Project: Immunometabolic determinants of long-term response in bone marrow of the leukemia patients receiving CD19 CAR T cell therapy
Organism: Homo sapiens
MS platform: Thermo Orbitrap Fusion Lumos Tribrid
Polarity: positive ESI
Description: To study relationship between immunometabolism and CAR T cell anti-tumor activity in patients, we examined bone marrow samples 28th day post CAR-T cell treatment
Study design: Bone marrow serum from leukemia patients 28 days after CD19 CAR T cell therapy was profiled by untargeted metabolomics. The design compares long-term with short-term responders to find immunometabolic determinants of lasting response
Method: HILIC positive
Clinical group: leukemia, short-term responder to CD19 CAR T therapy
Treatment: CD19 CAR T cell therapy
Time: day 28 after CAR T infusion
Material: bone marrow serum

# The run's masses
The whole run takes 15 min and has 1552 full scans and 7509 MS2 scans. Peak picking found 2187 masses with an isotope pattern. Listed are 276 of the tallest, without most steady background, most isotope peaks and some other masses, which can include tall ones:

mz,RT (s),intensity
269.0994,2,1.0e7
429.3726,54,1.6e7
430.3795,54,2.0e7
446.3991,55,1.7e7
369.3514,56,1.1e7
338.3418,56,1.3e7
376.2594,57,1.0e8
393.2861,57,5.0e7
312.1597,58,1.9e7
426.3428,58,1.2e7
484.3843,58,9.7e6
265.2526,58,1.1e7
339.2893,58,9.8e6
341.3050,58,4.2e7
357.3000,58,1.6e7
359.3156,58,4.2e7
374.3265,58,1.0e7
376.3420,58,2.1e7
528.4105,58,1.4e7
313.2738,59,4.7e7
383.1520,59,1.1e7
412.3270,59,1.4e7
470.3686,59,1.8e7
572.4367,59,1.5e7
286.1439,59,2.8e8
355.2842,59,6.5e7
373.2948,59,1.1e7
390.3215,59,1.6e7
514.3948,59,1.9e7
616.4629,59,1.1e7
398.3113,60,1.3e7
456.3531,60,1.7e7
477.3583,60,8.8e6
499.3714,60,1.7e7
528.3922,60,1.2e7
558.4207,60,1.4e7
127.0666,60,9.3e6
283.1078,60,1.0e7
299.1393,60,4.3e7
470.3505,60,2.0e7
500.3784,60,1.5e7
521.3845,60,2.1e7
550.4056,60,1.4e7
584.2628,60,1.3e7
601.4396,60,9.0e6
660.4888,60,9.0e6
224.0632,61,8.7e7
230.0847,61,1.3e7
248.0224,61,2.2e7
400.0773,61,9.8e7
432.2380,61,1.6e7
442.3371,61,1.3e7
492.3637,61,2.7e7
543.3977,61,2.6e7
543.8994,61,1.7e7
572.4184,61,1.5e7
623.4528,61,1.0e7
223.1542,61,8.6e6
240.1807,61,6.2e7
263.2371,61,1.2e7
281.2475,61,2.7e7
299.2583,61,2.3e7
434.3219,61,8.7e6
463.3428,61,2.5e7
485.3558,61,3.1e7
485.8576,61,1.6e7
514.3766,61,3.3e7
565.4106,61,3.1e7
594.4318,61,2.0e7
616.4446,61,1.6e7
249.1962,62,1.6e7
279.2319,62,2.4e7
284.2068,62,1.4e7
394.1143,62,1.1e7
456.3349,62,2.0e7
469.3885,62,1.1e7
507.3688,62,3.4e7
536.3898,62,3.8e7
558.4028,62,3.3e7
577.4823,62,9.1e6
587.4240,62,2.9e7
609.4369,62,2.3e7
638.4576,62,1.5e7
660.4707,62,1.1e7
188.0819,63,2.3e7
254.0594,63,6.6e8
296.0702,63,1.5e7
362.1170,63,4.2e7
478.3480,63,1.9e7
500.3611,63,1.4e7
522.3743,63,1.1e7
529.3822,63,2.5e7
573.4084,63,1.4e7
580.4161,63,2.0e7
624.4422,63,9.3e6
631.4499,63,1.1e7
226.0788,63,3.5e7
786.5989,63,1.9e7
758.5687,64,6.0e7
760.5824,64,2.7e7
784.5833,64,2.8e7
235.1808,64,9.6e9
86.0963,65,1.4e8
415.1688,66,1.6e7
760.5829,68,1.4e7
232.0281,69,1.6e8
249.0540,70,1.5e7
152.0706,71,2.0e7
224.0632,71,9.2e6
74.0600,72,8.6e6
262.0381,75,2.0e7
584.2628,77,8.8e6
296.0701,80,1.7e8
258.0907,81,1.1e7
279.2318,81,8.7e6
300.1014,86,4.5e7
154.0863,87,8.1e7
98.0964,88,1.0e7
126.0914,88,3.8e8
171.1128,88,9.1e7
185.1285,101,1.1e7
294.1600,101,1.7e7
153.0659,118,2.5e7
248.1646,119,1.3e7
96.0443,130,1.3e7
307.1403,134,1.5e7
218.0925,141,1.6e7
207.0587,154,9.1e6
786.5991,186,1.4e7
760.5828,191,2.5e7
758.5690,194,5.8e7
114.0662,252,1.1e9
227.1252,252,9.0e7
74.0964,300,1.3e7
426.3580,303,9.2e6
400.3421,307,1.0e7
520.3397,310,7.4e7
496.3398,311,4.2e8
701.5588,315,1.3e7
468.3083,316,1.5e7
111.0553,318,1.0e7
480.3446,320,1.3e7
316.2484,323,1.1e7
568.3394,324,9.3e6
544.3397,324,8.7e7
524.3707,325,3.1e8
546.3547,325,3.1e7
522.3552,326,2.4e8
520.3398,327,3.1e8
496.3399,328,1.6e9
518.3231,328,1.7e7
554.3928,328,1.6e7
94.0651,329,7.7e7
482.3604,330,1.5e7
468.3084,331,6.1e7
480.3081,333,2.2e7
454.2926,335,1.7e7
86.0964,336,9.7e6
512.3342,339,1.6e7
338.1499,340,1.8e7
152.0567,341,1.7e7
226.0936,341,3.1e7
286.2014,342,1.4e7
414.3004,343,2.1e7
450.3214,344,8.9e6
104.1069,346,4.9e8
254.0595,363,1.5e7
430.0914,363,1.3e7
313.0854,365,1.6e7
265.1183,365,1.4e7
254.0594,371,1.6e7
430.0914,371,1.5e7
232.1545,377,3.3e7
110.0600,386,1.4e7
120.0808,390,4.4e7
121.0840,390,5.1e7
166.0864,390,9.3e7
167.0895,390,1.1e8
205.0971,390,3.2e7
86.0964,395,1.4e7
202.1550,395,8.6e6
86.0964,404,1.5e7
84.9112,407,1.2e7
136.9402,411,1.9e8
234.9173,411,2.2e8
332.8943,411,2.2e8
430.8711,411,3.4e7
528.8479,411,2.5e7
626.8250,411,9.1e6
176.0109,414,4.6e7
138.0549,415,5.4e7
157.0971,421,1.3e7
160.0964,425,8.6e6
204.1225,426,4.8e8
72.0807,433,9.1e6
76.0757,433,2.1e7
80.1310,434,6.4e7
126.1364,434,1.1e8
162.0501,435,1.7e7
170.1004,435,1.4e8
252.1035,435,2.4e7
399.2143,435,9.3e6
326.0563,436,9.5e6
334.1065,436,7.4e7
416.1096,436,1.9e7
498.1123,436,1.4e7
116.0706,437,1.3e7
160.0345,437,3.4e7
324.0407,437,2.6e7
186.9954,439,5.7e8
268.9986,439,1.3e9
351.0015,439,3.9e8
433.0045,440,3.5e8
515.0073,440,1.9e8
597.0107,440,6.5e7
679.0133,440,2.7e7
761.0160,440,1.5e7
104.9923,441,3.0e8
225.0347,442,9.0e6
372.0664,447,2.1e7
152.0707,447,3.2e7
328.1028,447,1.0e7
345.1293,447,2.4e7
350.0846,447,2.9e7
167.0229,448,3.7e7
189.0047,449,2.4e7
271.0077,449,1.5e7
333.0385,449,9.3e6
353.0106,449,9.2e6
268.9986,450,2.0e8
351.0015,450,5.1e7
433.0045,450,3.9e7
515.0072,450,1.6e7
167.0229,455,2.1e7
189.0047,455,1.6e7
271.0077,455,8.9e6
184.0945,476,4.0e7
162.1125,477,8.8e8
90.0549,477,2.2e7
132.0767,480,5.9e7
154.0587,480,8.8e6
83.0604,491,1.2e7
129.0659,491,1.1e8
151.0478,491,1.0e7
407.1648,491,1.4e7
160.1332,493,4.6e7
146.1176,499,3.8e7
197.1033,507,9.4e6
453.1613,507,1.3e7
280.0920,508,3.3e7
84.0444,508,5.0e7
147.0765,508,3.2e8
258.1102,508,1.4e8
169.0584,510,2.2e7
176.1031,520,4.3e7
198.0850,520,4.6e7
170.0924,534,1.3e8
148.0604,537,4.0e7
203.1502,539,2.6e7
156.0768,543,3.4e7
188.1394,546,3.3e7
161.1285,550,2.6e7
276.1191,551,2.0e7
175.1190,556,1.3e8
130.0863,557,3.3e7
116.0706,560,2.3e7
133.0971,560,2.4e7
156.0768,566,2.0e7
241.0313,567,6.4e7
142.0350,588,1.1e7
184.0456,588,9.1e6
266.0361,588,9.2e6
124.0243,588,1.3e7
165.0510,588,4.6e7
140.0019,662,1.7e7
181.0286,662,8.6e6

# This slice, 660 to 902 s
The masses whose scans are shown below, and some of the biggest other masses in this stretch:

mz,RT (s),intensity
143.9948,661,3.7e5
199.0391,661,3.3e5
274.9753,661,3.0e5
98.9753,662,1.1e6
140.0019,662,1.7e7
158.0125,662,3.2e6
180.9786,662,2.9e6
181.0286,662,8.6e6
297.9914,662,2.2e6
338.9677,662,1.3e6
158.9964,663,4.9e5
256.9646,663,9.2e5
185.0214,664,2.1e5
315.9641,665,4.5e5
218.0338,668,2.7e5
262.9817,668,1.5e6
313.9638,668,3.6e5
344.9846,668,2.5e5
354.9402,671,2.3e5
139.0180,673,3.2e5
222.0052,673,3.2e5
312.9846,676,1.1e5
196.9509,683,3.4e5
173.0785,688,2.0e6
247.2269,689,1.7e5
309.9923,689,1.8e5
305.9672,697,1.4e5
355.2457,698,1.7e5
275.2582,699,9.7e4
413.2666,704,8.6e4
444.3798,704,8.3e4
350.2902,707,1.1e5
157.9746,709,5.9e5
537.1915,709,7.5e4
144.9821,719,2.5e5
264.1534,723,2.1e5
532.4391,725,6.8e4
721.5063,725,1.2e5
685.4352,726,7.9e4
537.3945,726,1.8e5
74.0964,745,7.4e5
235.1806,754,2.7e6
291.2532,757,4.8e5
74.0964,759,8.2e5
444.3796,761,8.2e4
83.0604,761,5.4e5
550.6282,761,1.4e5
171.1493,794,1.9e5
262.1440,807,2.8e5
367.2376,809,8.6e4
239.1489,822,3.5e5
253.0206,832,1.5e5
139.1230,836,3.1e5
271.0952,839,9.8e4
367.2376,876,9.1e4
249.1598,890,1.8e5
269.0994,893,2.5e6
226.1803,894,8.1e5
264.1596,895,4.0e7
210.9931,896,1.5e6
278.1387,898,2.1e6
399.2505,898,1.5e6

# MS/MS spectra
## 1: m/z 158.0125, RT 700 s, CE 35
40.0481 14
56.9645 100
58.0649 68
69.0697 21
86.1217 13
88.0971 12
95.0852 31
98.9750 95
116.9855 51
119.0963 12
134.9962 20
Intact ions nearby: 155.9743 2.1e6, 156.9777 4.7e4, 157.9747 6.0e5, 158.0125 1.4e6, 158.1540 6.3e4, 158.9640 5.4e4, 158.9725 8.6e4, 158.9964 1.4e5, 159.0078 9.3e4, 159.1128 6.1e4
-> Reads as inorganic or metal-containing ion.

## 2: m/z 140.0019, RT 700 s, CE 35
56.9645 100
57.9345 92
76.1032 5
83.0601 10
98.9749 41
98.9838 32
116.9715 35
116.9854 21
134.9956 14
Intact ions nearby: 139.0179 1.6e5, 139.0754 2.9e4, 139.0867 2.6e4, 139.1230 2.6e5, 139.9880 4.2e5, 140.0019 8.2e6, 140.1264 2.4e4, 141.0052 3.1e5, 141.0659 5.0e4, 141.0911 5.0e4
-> Reads as inorganic or metal-containing ion.

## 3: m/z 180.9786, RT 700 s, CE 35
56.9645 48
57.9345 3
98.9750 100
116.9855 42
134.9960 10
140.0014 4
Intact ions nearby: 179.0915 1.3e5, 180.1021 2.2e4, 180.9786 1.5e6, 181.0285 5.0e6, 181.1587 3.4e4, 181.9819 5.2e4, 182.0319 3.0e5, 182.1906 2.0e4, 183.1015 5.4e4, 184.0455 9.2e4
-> Reads as inorganic or metal-containing ion. The spectrum may be mixed.

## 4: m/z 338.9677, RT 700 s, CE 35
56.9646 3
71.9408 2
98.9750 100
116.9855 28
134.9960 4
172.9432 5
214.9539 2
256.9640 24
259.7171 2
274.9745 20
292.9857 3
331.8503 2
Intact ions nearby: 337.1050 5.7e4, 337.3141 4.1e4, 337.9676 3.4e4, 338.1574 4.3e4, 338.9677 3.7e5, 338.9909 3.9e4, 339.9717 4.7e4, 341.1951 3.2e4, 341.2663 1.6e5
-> Reads as inorganic or metal-containing ion.

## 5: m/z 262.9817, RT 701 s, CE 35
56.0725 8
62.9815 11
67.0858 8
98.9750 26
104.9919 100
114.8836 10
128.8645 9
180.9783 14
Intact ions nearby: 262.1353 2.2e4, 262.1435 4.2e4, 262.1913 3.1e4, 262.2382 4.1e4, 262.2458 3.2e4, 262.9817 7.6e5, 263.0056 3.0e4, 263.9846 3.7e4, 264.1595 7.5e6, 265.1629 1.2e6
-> Reads as inorganic or metal-containing ion. A better scan would help confirm this.

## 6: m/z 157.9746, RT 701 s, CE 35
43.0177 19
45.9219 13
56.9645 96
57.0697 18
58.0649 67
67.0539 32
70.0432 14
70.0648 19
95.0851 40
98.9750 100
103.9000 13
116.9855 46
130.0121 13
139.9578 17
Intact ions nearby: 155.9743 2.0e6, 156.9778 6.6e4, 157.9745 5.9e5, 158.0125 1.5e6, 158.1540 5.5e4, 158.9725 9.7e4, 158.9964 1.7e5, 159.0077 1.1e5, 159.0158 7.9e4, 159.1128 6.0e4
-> Reads as inorganic or metal-containing ion. The spectrum may be mixed.

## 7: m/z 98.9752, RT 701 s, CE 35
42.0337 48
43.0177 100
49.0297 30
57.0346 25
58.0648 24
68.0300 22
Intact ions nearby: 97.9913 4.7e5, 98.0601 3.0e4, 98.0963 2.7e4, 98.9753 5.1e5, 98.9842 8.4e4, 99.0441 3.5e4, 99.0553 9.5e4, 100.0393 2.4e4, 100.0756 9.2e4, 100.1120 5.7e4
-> No annotation.

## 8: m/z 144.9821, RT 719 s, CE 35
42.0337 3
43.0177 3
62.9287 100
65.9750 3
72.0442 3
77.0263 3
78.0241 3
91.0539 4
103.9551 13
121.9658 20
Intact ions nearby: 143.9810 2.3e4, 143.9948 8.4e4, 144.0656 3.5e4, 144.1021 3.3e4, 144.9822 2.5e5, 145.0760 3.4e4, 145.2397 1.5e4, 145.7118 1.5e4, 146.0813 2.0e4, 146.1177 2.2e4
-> Reads as inorganic or metal-containing ion.

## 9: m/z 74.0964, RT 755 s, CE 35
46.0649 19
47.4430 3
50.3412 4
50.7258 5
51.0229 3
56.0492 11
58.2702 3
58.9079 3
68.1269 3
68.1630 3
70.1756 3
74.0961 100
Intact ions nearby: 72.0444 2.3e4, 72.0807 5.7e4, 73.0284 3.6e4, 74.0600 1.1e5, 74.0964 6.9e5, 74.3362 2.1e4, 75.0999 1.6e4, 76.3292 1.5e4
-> Composition C4H12N+; not identified further.

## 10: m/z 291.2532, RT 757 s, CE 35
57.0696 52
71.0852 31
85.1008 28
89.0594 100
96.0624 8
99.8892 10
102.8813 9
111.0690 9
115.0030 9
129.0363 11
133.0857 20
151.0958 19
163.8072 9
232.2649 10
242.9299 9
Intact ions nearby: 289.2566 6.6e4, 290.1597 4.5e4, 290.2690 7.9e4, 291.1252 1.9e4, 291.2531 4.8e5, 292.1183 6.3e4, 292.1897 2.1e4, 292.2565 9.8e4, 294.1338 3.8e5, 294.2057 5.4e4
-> Likely 2-[2-(2-decoxyethoxy)ethoxy]ethanol, CCCCCCCCCCOCCOCCOCCO or a close isomer (C16H34O4, [M+H]+).
Annotated peaks:
  151.0958 = C6H15O4+ loss of C10H20
  85.1008 = C6H13+
  71.0852 = C5H11+
  57.0696 = C4H9+

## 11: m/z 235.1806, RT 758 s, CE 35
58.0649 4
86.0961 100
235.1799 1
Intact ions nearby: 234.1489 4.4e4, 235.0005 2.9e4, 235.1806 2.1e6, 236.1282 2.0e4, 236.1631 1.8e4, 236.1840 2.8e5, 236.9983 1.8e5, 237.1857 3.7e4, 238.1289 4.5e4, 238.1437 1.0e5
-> Likely formula C14H22N2O ([M+H]+, ion C14H23N2O+).
Annotated peaks:
  235.1799 = C14H23N2O+ precursor
  86.0961 = C5H12N+ loss of C9H11NO

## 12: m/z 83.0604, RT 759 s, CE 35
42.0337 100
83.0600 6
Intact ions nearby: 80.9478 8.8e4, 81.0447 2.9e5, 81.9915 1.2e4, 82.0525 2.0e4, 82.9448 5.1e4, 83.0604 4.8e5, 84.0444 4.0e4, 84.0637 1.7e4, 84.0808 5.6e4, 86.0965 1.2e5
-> Composition C4H7N2+; not identified further. A better scan would help confirm this.
Annotated peaks:
  83.0600 = C4H7N2+ precursor
  42.0337 = C2H4N+ loss of C2H3N

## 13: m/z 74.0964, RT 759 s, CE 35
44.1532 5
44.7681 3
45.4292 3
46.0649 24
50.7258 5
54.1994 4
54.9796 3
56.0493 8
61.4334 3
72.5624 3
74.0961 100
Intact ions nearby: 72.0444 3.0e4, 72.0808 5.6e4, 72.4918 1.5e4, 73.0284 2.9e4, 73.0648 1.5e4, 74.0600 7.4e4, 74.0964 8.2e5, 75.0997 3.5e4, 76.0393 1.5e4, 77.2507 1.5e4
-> Composition C4H12N+; not identified further.

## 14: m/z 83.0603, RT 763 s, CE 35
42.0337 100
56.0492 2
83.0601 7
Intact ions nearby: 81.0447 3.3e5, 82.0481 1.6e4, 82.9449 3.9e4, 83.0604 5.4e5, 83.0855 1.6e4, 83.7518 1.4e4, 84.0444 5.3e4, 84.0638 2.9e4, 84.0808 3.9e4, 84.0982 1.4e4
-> Composition C4H7N2+; not identified further.
Annotated peaks:
  83.0601 = C4H7N2+ precursor
  42.0337 = C2H4N+ loss of C2H3N

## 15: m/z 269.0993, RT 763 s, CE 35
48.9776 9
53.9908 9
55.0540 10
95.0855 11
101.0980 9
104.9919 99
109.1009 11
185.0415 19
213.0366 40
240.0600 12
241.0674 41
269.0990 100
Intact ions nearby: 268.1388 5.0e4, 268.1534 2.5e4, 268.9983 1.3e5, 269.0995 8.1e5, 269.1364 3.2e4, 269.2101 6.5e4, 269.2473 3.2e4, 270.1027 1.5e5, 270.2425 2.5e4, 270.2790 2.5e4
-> Composition C17H17OS+; not identified further. Likely class: Benzothiophenes.
Annotated peaks:
  269.0990 = C17H17OS+ precursor
  241.0674 = C15H13OS+ loss of C2H4
  240.0600 = C15H12OS+•
  213.0366 = C13H9OS+ loss of C4H8
  185.0415 = C12H9S+ loss of C5H8O
  95.0855 = C7H11+ loss of C10H6OS
  55.0540 = C4H7+

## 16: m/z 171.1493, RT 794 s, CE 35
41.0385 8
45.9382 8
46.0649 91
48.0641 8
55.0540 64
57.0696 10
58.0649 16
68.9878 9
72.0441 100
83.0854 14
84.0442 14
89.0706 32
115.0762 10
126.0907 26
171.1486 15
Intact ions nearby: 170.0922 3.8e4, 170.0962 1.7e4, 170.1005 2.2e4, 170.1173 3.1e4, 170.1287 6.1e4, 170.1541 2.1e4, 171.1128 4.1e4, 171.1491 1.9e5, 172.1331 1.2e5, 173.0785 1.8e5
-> Likely formula C9H18N2O ([M+H]+, ion C9H19N2O+).
Annotated peaks:
  171.1486 = C9H19N2O+ precursor
  126.0907 = C7H12NO+ loss of C2H7N
  89.0706 = C3H9N2O+ loss of C6H10
  84.0442 = C4H6NO+ loss of C5H13N
  83.0854 = C6H11+ loss of C3H8N2O
  72.0441 = C3H6NO+ loss of C6H13N
  58.0649 = C3H8N+ loss of C6H11NO
  57.0696 = C4H9+ loss of C5H10N2O
  55.0540 = C4H7+ loss of C5H12N2O
  46.0649 = C2H8N+ loss of C7H11NO
  41.0385 = C3H5+ loss of C6H14N2O
Ranked candidates for C9H18N2O [M+H]+:
  0.19 3-Cyclohexyl-1,1-dimethylurea, CN(C)C(=O)NC1CCCCC1
  0.81 none of these

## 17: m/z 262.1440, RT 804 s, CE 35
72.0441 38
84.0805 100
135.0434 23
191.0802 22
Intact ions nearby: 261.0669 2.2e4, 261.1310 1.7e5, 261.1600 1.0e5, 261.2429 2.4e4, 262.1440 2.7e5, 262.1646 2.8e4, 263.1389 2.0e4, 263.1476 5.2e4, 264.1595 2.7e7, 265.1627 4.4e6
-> Composition C15H20NO3+; not identified further.
Annotated peaks:
  135.0434 = C8H7O2+ loss of C7H13NO
  84.0805 = C5H10N+ loss of C10H10O3
  72.0441 = C3H6NO+ loss of C12H14O2

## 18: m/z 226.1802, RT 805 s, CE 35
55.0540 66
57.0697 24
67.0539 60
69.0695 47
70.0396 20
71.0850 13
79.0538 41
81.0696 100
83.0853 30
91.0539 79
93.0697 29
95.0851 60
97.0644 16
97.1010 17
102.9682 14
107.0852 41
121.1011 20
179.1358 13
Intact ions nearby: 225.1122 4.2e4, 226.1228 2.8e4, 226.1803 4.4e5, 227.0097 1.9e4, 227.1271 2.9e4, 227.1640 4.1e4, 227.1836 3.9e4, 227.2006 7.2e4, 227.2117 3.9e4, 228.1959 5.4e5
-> Composition C13H24NO2+; not identified further.
Annotated peaks:
  121.1011 = C9H13+ loss of C4H11NO2
  107.0852 = C8H11+ loss of C5H13NO2
  97.1010 = C7H13+ loss of C6H11NO2
  97.0644 = C6H9O+ loss of C7H15NO
  95.0851 = C7H11+ loss of C6H13NO2
  93.0697 = C7H9+ loss of C6H15NO2
  91.0539 = C7H7+
  83.0853 = C6H11+ loss of C7H13NO2
  81.0696 = C6H9+ loss of C7H15NO2
  79.0538 = C6H7+ loss of C7H17NO2
  71.0850 = C5H11+ loss of C8H13NO2
  69.0695 = C5H9+ loss of C8H15NO2
  67.0539 = C5H7+ loss of C8H17NO2
  57.0697 = C4H9+ loss of C9H15NO2
  55.0540 = C4H7+ loss of C9H17NO2

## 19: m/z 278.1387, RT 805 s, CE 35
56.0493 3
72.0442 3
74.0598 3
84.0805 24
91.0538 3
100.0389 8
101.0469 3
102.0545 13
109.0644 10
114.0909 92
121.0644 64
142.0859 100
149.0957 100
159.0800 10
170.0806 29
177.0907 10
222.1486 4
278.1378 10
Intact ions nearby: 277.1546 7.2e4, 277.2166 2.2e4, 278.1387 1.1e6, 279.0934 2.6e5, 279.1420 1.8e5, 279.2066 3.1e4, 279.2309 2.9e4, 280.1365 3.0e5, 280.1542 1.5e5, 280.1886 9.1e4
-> Likely formula C15H19NO4 ([M+H]+, ion C15H20NO4+).
Annotated peaks:
  278.1378 = C15H20NO4+ precursor
  177.0907 = C11H13O2+ loss of C4H7NO2
  170.0806 = C8H12NO3+ loss of C7H8O
  159.0800 = C11H11O+ loss of C4H9NO3
  149.0957 = C10H13O+ loss of C5H7NO3
  142.0859 = C7H12NO2+ loss of C8H8O2
  121.0644 = C8H9O+ loss of C7H11NO3
  114.0909 = C6H12NO+ loss of C9H8O3
  109.0644 = C7H9O+ loss of C8H11NO3
  102.0545 = C4H8NO2+ loss of C11H12O2
  100.0389 = C4H6NO2+ loss of C11H14O2
  84.0805 = C5H10N+ loss of C10H10O4

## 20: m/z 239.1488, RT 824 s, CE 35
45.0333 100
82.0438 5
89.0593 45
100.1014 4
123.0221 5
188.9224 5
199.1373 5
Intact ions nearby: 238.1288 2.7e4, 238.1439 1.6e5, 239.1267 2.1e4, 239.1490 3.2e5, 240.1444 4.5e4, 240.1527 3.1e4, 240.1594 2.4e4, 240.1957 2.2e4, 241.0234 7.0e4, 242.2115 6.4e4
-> Tentative composition C10H23O6+.
Annotated peaks:
  89.0593 = C4H9O2+ loss of C6H14O4
  45.0333 = C2H5O+ loss of C8H18O5
Ranked candidates for C10H22O6 [M+H]+:
  0.22 pentaethylene glycol, OCCOCCOCCOCCOCCO
  0.78 none of these

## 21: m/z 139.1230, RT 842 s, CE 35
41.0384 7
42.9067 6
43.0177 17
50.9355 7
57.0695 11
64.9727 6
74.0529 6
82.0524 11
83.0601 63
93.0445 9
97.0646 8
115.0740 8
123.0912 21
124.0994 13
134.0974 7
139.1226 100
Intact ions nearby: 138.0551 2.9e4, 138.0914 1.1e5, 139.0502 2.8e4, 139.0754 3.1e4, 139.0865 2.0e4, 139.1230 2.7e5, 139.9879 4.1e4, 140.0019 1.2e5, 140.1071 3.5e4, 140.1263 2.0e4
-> Composition C8H15N2+; not identified further. A better scan would help confirm this.
Annotated peaks:
  139.1226 = C8H15N2+ precursor
  123.0912 = C7H11N2+ loss of CH4
  83.0601 = C4H7N2+ loss of C4H8
  57.0695 = C4H9+ loss of C4H6N2
  41.0384 = C3H5+ loss of C5H10N2

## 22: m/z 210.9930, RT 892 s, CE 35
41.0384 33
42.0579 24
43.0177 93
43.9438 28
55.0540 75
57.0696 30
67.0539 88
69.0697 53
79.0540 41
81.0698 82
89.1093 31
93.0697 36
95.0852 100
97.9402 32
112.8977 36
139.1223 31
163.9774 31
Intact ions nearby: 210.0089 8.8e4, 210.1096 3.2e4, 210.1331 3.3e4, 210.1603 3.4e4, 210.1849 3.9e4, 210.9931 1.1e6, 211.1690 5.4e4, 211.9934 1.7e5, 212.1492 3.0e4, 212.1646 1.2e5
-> Unknown.

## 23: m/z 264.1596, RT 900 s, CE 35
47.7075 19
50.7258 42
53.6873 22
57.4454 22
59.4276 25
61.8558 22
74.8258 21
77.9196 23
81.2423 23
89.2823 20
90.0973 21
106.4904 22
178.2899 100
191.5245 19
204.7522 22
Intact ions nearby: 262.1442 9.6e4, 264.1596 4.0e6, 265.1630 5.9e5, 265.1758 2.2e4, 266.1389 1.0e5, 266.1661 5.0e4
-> Composition C15H22NO3+; not identified further. A better scan would help confirm this. Some main peaks are unassigned, so the spectrum may be mixed.

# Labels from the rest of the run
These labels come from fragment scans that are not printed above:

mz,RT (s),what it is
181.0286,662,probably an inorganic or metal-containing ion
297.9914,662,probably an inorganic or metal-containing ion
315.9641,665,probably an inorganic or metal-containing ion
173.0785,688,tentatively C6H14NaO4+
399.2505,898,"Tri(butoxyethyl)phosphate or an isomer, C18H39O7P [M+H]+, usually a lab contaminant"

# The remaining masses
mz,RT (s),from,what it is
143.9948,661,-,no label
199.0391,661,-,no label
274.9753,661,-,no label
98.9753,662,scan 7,no label
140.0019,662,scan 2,probably an inorganic or metal-containing ion
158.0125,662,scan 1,probably an inorganic or metal-containing ion
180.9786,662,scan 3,probably an inorganic or metal-containing ion
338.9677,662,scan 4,probably an inorganic or metal-containing ion
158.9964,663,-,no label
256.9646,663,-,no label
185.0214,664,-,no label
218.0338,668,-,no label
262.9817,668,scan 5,probably an inorganic or metal-containing ion
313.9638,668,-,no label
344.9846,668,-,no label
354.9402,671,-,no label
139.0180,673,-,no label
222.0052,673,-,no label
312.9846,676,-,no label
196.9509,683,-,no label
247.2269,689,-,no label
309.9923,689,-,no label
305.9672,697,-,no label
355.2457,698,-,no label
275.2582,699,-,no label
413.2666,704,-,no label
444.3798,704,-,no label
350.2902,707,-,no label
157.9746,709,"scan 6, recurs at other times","probably an inorganic or metal-containing ion (perhaps background, or a peak's tail)"
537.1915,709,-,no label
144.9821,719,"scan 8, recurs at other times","probably an inorganic or metal-containing ion (perhaps background, or a peak's tail)"
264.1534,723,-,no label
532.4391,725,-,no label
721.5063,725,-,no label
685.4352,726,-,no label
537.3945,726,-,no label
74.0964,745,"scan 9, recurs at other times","probably C4H12N+ (perhaps background, or a peak's tail)"
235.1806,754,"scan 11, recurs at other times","probably C14H22N2O [M+H]+ (perhaps background, or a peak's tail)"
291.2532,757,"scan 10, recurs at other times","likely 2-[2-(2-decoxyethoxy)ethoxy]ethanol or an isomer, C16H34O4 [M+H]+, usually a lab contaminant (perhaps background, or a peak's tail)"
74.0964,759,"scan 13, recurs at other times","probably C4H12N+ (perhaps background, or a peak's tail)"
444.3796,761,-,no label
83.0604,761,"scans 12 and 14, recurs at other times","probably C4H7N2+ (perhaps background, or a peak's tail)"
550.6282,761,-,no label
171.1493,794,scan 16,probably C9H18N2O [M+H]+
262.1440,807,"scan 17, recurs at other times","C15H20NO3+ (perhaps background, or a peak's tail)"
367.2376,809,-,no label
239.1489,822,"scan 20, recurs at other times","tentatively C10H23O6+ (perhaps background, or a peak's tail)"
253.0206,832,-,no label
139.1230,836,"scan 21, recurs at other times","probably C8H15N2+ (perhaps background, or a peak's tail)"
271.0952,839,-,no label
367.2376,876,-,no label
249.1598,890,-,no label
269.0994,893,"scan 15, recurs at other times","C17H17OS+ (perhaps background, or a peak's tail)"
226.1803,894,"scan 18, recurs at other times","C13H24NO2+ (perhaps background, or a peak's tail)"
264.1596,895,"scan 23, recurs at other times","probably C15H22NO3+ (the spectrum may be mixed) (perhaps background, or a peak's tail)"
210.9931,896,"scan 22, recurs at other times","no label (perhaps background, or a peak's tail)"
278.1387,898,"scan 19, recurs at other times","probably C15H19NO4 [M+H]+ (perhaps background, or a peak's tail)"